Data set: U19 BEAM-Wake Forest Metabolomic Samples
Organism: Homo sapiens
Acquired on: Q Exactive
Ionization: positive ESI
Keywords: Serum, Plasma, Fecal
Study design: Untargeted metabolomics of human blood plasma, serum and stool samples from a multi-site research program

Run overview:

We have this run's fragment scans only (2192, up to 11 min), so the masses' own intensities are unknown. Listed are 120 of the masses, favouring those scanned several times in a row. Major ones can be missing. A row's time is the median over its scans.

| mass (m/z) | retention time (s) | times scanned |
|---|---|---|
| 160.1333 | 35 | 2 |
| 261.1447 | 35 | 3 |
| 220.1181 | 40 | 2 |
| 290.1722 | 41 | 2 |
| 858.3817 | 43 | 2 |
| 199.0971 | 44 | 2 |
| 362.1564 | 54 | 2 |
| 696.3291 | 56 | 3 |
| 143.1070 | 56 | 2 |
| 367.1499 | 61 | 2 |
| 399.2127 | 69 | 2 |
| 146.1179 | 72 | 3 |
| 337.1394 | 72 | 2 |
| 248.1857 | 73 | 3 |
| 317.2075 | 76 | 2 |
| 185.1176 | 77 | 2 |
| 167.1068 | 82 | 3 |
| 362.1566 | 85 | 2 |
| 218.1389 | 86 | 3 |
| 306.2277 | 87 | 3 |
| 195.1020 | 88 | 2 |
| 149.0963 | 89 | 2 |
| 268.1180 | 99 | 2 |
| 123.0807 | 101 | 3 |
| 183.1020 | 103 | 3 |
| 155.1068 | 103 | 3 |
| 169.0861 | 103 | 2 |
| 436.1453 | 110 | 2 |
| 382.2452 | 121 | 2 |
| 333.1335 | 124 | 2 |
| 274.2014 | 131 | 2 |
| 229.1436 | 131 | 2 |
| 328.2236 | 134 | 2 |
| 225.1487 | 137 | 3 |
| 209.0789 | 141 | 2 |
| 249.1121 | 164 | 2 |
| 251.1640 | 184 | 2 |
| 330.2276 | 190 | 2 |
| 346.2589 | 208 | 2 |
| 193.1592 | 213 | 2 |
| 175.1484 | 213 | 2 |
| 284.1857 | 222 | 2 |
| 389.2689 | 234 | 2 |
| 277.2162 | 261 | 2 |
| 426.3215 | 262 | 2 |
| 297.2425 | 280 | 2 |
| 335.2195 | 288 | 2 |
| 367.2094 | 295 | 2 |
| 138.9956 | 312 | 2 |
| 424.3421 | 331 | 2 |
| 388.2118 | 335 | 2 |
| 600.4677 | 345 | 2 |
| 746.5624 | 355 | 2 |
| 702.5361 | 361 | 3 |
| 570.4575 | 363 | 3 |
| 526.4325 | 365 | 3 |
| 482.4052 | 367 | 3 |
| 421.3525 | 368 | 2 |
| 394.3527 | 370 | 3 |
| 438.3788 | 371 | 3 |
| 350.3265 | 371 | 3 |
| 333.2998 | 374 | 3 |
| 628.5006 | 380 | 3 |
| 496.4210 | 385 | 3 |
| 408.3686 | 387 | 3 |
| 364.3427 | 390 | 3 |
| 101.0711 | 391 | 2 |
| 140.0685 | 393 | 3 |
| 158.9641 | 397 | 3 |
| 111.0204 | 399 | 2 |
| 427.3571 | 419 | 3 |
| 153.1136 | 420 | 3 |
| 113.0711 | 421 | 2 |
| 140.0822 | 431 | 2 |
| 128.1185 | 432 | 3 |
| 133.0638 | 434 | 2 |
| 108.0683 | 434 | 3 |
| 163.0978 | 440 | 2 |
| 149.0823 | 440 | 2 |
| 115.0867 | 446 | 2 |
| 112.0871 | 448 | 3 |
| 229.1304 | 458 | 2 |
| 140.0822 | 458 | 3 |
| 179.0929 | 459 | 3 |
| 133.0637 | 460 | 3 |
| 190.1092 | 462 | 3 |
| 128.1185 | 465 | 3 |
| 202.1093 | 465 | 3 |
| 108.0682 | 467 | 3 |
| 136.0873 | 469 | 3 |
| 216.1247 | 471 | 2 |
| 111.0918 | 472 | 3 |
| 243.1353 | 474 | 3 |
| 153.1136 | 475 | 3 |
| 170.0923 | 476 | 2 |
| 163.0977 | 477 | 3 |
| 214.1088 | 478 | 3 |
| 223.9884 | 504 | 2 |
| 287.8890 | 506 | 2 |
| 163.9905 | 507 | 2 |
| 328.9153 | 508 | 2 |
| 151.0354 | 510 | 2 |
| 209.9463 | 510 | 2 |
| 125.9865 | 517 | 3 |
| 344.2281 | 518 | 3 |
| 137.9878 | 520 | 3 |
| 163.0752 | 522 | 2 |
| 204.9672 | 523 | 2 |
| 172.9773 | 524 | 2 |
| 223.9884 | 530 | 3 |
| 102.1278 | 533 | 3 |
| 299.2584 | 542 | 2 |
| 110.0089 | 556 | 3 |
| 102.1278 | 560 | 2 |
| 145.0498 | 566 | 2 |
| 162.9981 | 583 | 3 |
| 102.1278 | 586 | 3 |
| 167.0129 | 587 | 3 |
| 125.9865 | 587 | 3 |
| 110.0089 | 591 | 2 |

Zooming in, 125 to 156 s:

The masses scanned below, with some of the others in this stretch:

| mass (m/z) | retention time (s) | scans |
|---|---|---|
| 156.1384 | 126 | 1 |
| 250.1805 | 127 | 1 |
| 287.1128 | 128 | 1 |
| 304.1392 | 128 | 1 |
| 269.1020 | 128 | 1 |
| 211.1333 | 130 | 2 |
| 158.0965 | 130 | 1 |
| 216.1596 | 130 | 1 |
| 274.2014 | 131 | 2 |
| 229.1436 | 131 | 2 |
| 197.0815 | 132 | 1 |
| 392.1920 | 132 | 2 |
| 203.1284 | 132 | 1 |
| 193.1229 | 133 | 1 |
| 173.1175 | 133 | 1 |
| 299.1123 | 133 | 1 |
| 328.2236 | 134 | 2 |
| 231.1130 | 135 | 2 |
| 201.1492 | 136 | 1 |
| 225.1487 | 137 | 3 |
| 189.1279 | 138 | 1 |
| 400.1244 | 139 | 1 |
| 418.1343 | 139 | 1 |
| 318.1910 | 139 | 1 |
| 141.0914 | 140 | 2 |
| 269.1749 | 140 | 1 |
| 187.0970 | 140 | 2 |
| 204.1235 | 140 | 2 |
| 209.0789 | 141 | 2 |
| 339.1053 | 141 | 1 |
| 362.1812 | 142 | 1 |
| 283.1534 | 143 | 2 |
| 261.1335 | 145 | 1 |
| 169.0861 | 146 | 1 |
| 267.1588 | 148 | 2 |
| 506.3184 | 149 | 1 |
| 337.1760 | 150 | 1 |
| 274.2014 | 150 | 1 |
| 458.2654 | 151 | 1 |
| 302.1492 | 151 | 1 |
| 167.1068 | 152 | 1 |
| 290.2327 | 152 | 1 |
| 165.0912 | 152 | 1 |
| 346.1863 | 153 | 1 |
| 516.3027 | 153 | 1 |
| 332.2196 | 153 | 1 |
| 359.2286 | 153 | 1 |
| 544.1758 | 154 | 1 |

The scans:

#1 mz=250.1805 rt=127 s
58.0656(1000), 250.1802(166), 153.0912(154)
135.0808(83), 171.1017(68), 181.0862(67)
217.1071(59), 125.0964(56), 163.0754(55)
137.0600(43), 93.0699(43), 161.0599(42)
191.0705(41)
C15H24NO2+; most likely C15H23NO2 as [M+H]+. No structure assigned.
Structure candidates for C15H23NO2 [M+H]+, most likely first: N,O-Desmethyltramadol, CN(C)CC1CCCCC1(O)c1cccc(O)c1 0.44 | COc1cccc(C2(O)CCCC2CN(C)C)c1 0.04 | none of these 0.52
Annotated peaks: 58.0656: C3H8N+ | 93.0699: C7H9+ | 125.0964: C8H13O+ | 135.0808: C9H11O+ | 137.0600: C8H9O2+ | 153.0912: C9H13O2+ | 163.0754: C10H11O2+ | 250.1802: C15H24NO2+ (precursor)

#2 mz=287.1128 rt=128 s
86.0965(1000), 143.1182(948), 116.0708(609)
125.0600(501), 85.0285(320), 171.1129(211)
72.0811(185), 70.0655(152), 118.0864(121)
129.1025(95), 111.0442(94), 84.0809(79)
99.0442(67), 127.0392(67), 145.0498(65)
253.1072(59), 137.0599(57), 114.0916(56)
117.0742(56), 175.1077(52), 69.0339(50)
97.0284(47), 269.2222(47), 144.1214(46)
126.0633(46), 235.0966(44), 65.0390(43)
Mass differences fit C6H10O5 to 125.0600. Small ions: 171.1129 C8H15N2O2+, 145.0498 C6H9O4+, 137.0599 C8H9O2+, 129.1025 C6H13N2O+, 127.0392 C6H7O3+, 125.0600 C7H9O2+, 118.0864 C5H12NO2+, 116.0708 C5H10NO2+, 114.0916 C6H12NO+, 111.0442 C6H7O2+, 99.0442 C5H7O2+, 86.0965 C5H12N+, 85.0285 C4H5O2+, 84.0809 C5H10N+, 72.0811 C4H10N+, 70.0655 C4H8N+, 69.0339 C4H5O+.

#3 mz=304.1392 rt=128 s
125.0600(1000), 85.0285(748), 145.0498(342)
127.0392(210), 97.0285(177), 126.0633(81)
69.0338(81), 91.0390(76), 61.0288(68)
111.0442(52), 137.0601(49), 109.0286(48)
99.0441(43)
C13H22NO7+; most likely C13H18O7 as [M+NH4]+. No structure assigned. Likely class: Organooxygen compounds.
Structure candidates for C13H18O7 [M+NH4]+, most likely first: Guaiacol-beta-glucoside, COc1ccccc1OC1OC(CO)C(O)C(O)C1O 0.31 | Methylarbutin, COc1ccc(OC2OC(CO)C(O)C(O)C2O)cc1 0.14 | 2-methoxy-6-(2-methoxyphenoxy)oxane-3,4,5-triol, COc1ccccc1OC1OC(OC)C(O)C(O)C1O 0.03 | none of these 0.52
Annotated peaks: 61.0288: C2H5O2+ | 69.0338: C4H5O+ | 85.0285: C4H5O2+ | 91.0390: C3H7O3+ | 97.0285: C5H5O2+ | 99.0441: C5H7O2+ | 109.0286: C6H5O2+ | 111.0442: C6H7O2+ | 125.0600: C7H9O2+ | 127.0392: C6H7O3+ | 137.0601: C8H9O2+ | 145.0498: C6H9O4+

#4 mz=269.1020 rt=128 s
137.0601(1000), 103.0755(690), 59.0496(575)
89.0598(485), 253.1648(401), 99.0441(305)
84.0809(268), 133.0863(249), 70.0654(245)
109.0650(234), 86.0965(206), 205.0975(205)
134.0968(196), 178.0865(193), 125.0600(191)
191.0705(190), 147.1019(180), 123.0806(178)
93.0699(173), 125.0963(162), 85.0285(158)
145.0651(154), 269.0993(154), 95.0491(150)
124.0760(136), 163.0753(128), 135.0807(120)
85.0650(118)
Mass differences fit C5H8O4 to 137.0601, C6H8O6 to 93.0699. Small ions: 147.1019 C7H15O3+, 137.0601 C8H9O2+, 135.0807 C9H11O+, 134.0968 C9H12N+, 133.0863 C6H13O3+, 125.0963 C8H13O+, 125.0600 C7H9O2+, 124.0760 C7H10NO+, 123.0806 C8H11O+, 109.0650 C7H9O+, 103.0755 C5H11O2+, 99.0441 C5H7O2+, 95.0491 C6H7O+, 93.0699 C7H9+, 89.0598 C4H9O2+, 86.0965 C5H12N+, 85.0650 C5H9O+, 85.0285 C4H5O2+, 84.0809 C5H10N+, 70.0654 C4H8N+, 59.0496 C3H7O+.

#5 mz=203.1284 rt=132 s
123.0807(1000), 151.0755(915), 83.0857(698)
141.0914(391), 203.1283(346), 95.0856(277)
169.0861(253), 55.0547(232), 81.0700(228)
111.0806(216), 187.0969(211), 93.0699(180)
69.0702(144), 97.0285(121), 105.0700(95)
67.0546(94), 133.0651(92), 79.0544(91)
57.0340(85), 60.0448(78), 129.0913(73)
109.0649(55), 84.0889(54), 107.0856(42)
Composition C10H19O4+; not identified further.
Annotated peaks: 55.0547: C4H7+ | 57.0340: C3H5O+ | 67.0546: C5H7+ | 69.0702: C5H9+ | 79.0544: C6H7+ | 81.0700: C6H9+ | 83.0857: C6H11+ | 93.0699: C7H9+ | 95.0856: C7H11+ | 97.0285: C5H5O2+ | 105.0700: C8H9+ | 107.0856: C8H11+ | 109.0649: C7H9O+ | 111.0806: C7H11O+ | 123.0807: C8H11O+ | 129.0913: C7H13O2+ | 133.0651: C9H9O+ | 141.0914: C8H13O2+ | 151.0755: C9H11O2+ | 169.0861: C9H13O3+ | 187.0969: C9H15O4+ | 203.1283: C10H19O4+ (precursor)

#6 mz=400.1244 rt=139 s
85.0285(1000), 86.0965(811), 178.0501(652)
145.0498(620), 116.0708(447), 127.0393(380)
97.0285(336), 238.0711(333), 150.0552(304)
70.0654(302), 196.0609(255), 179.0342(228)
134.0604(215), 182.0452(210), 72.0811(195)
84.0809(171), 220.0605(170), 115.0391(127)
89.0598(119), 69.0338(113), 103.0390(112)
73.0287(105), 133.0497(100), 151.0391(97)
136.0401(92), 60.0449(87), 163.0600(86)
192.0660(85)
Best ion formula, uncertain: C17H22NO10+.
Annotated peaks: 60.0449: C2H6NO+ | 69.0338: C4H5O+ | 70.0654: C4H8N+ | 72.0811: C4H10N+ | 73.0287: C3H5O2+ | 84.0809: C5H10N+ | 85.0285: C4H5O2+ | 86.0965: C5H12N+ | 89.0598: C4H9O2+ | 97.0285: C5H5O2+ | 103.0390: C4H7O3+ | 115.0391: C5H7O3+ | 116.0708: C5H10NO2+ | 127.0393: C6H7O3+ | 133.0497: C5H9O4+ | 134.0604: C8H8NO+ | 136.0401: C7H6NO2+ | 145.0498: C6H9O4+ | 150.0552: C8H8NO2+ | 151.0391: C8H7O3+ | 163.0600: C6H11O5+ | 178.0501: C9H8NO3+ | 179.0342: C9H7O4+ | 182.0452: C8H8NO4+ | 192.0660: C10H10NO3+ | 196.0609: C9H10NO4+ | 220.0605: C11H10NO4+ | 238.0711: C11H12NO5+

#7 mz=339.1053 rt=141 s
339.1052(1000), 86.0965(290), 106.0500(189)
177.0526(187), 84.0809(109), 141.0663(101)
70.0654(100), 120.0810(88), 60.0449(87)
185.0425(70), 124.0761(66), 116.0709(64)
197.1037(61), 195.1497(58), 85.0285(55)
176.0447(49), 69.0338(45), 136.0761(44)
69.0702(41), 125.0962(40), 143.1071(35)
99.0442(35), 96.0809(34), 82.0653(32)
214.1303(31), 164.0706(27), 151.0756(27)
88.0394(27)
Mass differences fit C6H10O5 to 177.0526. Small ions: 151.0756 C9H11O2+, 143.1071 C8H15O2+, 141.0663 C6H9N2O2+, 136.0761 C8H10NO+, 125.0962 C8H13O+, 124.0761 C7H10NO+, 120.0810 C8H10N+, 116.0709 C5H10NO2+, 106.0500 C3H8NO3+, 99.0442 C5H7O2+, 96.0809 C6H10N+, 88.0394 C3H6NO2+, 86.0965 C5H12N+, 85.0285 C4H5O2+, 84.0809 C5H10N+, 82.0653 C5H8N+, 70.0654 C4H8N+, 69.0702 C5H9+, 69.0338 C4H5O+, 60.0449 C2H6NO+.

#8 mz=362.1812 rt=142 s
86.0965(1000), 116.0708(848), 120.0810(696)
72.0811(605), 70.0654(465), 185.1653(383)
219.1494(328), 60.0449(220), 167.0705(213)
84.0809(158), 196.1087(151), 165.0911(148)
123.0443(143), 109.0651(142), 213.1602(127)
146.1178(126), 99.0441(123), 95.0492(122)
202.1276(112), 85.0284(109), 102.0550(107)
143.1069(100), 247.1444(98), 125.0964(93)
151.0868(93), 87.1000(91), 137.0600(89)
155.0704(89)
Best ion formula, uncertain: C16H28NO8+.
Annotated peaks: 60.0449: C2H6NO+ | 70.0654: C4H8N+ | 72.0811: C4H10N+ | 84.0809: C5H10N+ | 85.0284: C4H5O2+ | 86.0965: C5H12N+ | 95.0492: C6H7O+ | 99.0441: C5H7O2+ | 102.0550: C4H8NO2+ | 109.0651: C7H9O+ | 116.0708: C5H10NO2+ | 120.0810: C8H10N+ | 123.0443: C7H7O2+ | 125.0964: C8H13O+ | 137.0600: C8H9O2+ | 143.1069: C8H15O2+ | 146.1178: C7H16NO2+ | 155.0704: C8H11O3+ | 165.0911: C10H13O2+ | 167.0705: C9H11O3+ | 196.1087: C11H16O3+•

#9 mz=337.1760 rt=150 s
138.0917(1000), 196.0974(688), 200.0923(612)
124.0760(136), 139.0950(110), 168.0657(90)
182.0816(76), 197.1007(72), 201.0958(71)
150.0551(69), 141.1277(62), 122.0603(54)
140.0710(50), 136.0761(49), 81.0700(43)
Best ion formula, uncertain: C17H25N2O5+. Another ion of the same compound would help confirm this.
Annotated peaks: 81.0700: C6H9+ | 122.0603: C7H8NO+ | 124.0760: C7H10NO+ | 136.0761: C8H10NO+ | 138.0917: C8H12NO+ | 140.0710: C7H10NO2+ | 141.1277: C9H17O+ | 150.0551: C8H8NO2+ | 168.0657: C8H10NO3+ | 182.0816: C9H12NO3+ | 196.0974: C10H14NO3+ | 200.0923: C9H14NO4+

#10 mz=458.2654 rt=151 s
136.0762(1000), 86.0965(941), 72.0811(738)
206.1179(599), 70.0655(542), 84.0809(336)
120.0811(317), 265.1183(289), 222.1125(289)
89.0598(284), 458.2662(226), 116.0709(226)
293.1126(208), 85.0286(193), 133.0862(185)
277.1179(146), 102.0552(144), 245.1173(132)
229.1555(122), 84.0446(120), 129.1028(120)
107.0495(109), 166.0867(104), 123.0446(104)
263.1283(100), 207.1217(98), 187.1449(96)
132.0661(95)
Best ion formula, uncertain: C25H36N3O5+. This spectrum alone may not be enough to confirm it.
Annotated peaks: 70.0655: C4H8N+ | 72.0811: C4H10N+ | 84.0446: C4H6NO+ | 84.0809: C5H10N+ | 85.0286: C4H5O2+ | 86.0965: C5H12N+ | 102.0552: C4H8NO2+ | 107.0495: C7H7O+ | 116.0709: C5H10NO2+ | 120.0811: C8H10N+ | 123.0446: C7H7O2+ | 129.1028: C6H13N2O+ | 132.0661: C5H10NO3+ | 136.0762: C8H10NO+ | 166.0867: C9H12NO2+ | 187.1449: C9H19N2O2+ | 206.1179: C12H16NO2+ | 222.1125: C12H16NO3+ | 229.1555: C11H21N2O3+ | 245.1173: C15H17O3+ | 263.1283: C15H19O4+ | 265.1183: C13H17N2O4+ | 277.1179: C14H17N2O4+ | 458.2662: C25H36N3O5+ (precursor)

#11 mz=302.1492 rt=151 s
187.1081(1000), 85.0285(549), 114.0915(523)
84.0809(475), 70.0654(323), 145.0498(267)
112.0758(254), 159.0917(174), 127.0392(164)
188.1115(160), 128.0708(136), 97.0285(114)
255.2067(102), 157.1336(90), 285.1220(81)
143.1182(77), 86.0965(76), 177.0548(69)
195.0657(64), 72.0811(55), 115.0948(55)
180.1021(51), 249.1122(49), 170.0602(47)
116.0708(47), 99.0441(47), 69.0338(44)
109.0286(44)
Small ions: 159.0917 C10H11N2+, 157.1336 C8H17N2O+, 143.1182 C7H15N2O+, 128.0708 C6H10NO2+, 127.0392 C6H7O3+, 114.0915 C6H12NO+, 112.0758 C6H10NO+, 97.0285 C5H5O2+, 86.0965 C5H12N+, 85.0285 C4H5O2+, 84.0809 C5H10N+, 72.0811 C4H10N+, 70.0654 C4H8N+. Candidate ion formulas, none certain: C16H20N3O3+, score 0.48.

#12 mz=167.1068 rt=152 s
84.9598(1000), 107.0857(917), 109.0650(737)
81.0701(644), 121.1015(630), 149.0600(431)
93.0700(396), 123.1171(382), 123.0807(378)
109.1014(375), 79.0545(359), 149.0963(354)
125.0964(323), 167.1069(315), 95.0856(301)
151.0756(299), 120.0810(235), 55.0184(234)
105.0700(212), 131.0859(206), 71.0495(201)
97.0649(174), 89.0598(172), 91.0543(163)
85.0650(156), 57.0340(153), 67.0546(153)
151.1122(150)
Mass differences fit H2O to 149.0963, CO2 to 123.1171, CH2O2 to 121.1015, C2H4O2 to 107.0857. Small ions: 151.1122 C10H15O+, 151.0756 C9H11O2+, 149.0963 C10H13O+, 125.0964 C8H13O+, 123.1171 C9H15+, 123.0807 C8H11O+, 121.1015 C9H13+, 120.0810 C8H10N+, 109.1014 C8H13+, 109.0650 C7H9O+, 107.0857 C8H11+, 105.0700 C8H9+, 97.0649 C6H9O+, 95.0856 C7H11+, 93.0700 C7H9+, 91.0543 C7H7+, 89.0598 C4H9O2+, 85.0650 C5H9O+, 81.0701 C6H9+, 79.0545 C6H7+, 71.0495 C4H7O+, 67.0546 C5H7+, 57.0340 C3H5O+, 55.0184 C3H3O+.

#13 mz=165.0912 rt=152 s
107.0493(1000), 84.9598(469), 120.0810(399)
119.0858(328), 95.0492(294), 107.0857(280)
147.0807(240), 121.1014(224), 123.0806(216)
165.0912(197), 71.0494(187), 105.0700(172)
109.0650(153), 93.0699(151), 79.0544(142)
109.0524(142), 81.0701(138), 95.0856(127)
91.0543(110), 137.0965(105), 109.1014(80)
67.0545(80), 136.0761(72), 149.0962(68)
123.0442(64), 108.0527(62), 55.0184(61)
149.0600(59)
Mass differences fit H2O to 147.0807, C2H2O to 123.0806, CO2 to 121.1014, CH2O2 to 119.0858. Small ions: 149.0962 C10H13O+, 137.0965 C9H13O+, 136.0761 C8H10NO+, 123.0806 C8H11O+, 123.0442 C7H7O2+, 121.1014 C9H13+, 120.0810 C8H10N+, 119.0858 C9H11+, 109.1014 C8H13+, 109.0650 C7H9O+, 107.0857 C8H11+, 107.0493 C7H7O+, 105.0700 C8H9+, 95.0856 C7H11+, 95.0492 C6H7O+, 93.0699 C7H9+, 91.0543 C7H7+, 81.0701 C6H9+, 79.0544 C6H7+, 71.0494 C4H7O+, 67.0545 C5H7+, 55.0184 C3H3O+.

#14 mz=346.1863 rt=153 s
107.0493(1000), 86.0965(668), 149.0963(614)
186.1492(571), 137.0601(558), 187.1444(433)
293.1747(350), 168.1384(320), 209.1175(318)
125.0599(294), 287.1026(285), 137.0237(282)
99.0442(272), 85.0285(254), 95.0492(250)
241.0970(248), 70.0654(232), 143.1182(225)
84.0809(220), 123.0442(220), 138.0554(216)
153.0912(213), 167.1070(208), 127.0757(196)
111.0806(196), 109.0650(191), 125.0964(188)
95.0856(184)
Best ion formula, uncertain: C16H28NO7+.
Annotated peaks: 85.0285: C4H5O2+ | 95.0492: C6H7O+ | 95.0856: C7H11+ | 99.0442: C5H7O2+ | 107.0493: C7H7O+ | 109.0650: C7H9O+ | 111.0806: C7H11O+ | 123.0442: C7H7O2+ | 125.0599: C7H9O2+ | 125.0964: C8H13O+ | 127.0757: C7H11O2+ | 137.0237: C7H5O3+ | 137.0601: C8H9O2+ | 149.0963: C10H13O+ | 153.0912: C9H13O2+ | 167.1070: C10H15O2+ | 168.1384: C10H18NO+ | 186.1492: C10H20NO2+ | 209.1175: C12H17O3+

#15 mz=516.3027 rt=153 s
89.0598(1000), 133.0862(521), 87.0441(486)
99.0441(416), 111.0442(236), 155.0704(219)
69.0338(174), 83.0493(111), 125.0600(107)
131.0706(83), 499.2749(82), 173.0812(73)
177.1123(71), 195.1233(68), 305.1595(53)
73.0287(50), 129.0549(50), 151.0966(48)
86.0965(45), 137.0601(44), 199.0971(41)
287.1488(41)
Best ion formula, uncertain: C22H46NO12+.
Structure candidates for C22H42O12 [M+NH4]+, most likely first: OCCOCCOCCOCCOC1COC2C(OCCOCCOCCOCCO)COC12 0.28 | O=C(CCCCC(=O)OCCOCCOCCOCCO)OCCOCCOCCOCCO 0.06 | OCCOCCOCCOCCOCCOC1COC2C(OCCOCCOCCO)COC12 (in silico) 0.03 | none of these 0.63
Annotated peaks: 69.0338: C4H5O+ | 73.0287: C3H5O2+ | 83.0493: C5H7O+ | 87.0441: C4H7O2+ | 89.0598: C4H9O2+ | 99.0441: C5H7O2+ | 111.0442: C6H7O2+ | 125.0600: C7H9O2+ | 129.0549: C6H9O3+ | 131.0706: C6H11O3+ | 133.0862: C6H13O3+ | 137.0601: C8H9O2+ | 151.0966: C6H15O4+ | 155.0704: C8H11O3+ | 173.0812: C8H13O4+ | 177.1123: C8H17O4+ | 195.1233: C8H19O5+ | 199.0971: C10H15O4+ | 499.2749: C22H43O12+

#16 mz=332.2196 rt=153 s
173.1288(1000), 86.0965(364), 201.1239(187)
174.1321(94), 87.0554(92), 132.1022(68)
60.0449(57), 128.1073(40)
C15H30N3O5+; most likely C15H29N3O5 as [M+H]+. No structure assigned.
Structure candidates for C15H29N3O5 [M+H]+, most likely first: Ser-Ile-Ile, CCC(C)C(NC(=O)C(NC(=O)C(N)CO)C(C)CC)C(=O)O 0.16 | Ser-Ile-Leu, CCC(C)C(NC(=O)C(N)CO)C(=O)NC(CC(C)C)C(=O)O 0.10 | Ser-Leu-Leu, CC(C)CC(NC(=O)C(CC(C)C)NC(=O)C(N)CO)C(=O)O 0.04 | Ser-Leu-Ile, CCC(C)C(NC(=O)C(CC(C)C)NC(=O)C(N)CO)C(=O)O 0.04 | none of these 0.66
Annotated peaks: 60.0449: C2H6NO+ | 86.0965: C5H12N+ | 87.0554: C3H7N2O+ | 128.1073: C7H14NO+ | 132.1022: C6H14NO2+ | 173.1288: C8H17N2O2+ | 201.1239: C9H17N2O3+

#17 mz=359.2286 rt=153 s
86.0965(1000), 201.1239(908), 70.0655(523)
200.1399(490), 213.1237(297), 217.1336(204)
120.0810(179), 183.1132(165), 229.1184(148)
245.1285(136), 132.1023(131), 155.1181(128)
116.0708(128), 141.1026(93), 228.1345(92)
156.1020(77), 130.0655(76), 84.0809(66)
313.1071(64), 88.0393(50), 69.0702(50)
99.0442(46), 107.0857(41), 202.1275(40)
Tentatively Asn-Leu-Ile, CCC(C)C(NC(=O)C(CC(C)C)NC(=O)C(N)CC(N)=O)C(=O)O or a related isomer (C16H30N4O5, [M+H]+).
Annotated peaks: 69.0702: C5H9+ | 70.0655: C4H8N+ | 84.0809: C5H10N+ | 86.0965: C5H12N+ | 88.0393: C3H6NO2+ | 99.0442: C5H7O2+ | 107.0857: C8H11+ | 116.0708: C5H10NO2+ | 120.0810: C8H10N+ | 130.0655: C9H8N+ | 132.1023: C6H14NO2+ | 141.1026: C7H13N2O+ | 155.1181: C8H15N2O+ | 156.1020: C8H14NO2+ | 183.1132: C9H15N2O2+ | 200.1399: C9H18N3O2+ | 201.1239: C9H17N2O3+ | 213.1237: C10H17N2O3+ | 217.1336: C13H17N2O+ | 228.1345: C10H18N3O3+ | 229.1184: C10H17N2O4+ | 245.1285: C14H17N2O2+

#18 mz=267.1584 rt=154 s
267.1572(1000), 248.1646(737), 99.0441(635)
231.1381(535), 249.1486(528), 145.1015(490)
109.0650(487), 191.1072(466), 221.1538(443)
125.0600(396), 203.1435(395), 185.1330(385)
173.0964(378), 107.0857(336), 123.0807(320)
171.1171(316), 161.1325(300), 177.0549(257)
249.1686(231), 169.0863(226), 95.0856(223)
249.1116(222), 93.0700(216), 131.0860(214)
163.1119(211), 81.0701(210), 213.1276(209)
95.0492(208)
Mass differences fit H2O to 249.1486, 2 H2O to 231.1381, CH2O2 to 221.1538, CH2O2 + H2O to 203.1435. Small ions: 169.0863 C9H13O3+, 163.1119 C11H15O+, 161.1325 C12H17+, 145.1015 C11H13+, 131.0860 C10H11+, 125.0600 C7H9O2+, 123.0807 C8H11O+, 109.0650 C7H9O+, 107.0857 C8H11+, 99.0441 C5H7O2+, 95.0856 C7H11+, 95.0492 C6H7O+, 93.0700 C7H9+, 81.0701 C6H9+.

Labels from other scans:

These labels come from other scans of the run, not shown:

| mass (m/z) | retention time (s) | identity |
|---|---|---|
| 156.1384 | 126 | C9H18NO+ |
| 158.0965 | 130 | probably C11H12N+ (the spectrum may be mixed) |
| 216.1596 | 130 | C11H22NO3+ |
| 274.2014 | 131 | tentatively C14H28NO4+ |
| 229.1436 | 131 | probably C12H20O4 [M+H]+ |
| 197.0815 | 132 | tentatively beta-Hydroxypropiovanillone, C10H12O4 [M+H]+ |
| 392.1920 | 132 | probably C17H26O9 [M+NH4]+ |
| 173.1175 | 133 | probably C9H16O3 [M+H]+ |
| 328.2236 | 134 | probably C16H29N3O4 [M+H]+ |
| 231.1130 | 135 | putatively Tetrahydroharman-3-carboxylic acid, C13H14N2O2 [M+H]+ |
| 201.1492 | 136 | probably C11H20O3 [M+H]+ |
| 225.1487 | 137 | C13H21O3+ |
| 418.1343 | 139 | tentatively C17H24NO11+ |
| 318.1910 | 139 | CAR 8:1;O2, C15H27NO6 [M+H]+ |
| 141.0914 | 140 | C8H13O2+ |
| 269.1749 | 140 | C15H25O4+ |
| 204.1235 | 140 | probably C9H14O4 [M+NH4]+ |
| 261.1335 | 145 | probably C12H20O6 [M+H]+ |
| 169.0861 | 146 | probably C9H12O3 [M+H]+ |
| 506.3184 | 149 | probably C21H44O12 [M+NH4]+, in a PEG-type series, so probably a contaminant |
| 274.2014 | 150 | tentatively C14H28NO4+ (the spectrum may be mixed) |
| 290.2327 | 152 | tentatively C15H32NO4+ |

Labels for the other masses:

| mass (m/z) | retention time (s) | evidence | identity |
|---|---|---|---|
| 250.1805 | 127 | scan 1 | probably C15H23NO2 [M+H]+ |
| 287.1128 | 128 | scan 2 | unassigned |
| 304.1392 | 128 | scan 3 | probably C13H18O7 [M+NH4]+ |
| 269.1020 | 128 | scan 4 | unassigned |
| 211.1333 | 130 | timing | probably [M+H-H2O]+ of the molecule that gives 229.1436 (C12H20O4) |
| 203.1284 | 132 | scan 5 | C10H19O4+ |
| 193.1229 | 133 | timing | probably [M+H-2H2O]+ of the molecule that gives 229.1436 (C12H20O4) |
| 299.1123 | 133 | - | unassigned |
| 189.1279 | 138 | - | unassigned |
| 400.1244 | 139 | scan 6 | tentatively C17H22NO10+ |
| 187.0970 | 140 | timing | probably [M+H]+ of the molecule that gives 204.1235 (C9H14O4) |
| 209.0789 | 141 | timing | probably [M+Na]+ of the molecule that gives 204.1235 (C9H14O4) |
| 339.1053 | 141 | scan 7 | unassigned |
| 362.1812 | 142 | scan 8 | tentatively C16H28NO8+ |
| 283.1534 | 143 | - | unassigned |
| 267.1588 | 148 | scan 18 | unassigned |
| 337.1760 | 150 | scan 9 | tentatively C17H25N2O5+ |
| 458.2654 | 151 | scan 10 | tentatively C25H36N3O5+ |
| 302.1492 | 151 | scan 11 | unassigned |
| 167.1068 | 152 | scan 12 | unassigned |
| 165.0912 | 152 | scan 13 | unassigned |
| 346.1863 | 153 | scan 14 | tentatively C16H28NO7+ |
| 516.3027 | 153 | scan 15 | tentatively C22H46NO12+, in a PEG-type series, so probably a contaminant |
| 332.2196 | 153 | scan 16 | probably C15H29N3O5 [M+H]+ |
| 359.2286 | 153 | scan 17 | tentatively Asn-Leu-Ile or an isomer, C16H30N4O5 [M+H]+ |
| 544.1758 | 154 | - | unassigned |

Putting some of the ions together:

- At 131 s, 3 masses probably come from one molecule, C12H20O4: 229.1436 [M+H]+, 211.1333 [M+H-H2O]+ and 193.1229 [M+H-2H2O]+.
- At 140 s, 3 masses probably come from one molecule, C9H14O4: 204.1235 [M+NH4]+, 187.0970 [M+H]+ and 209.0789 [M+Na]+.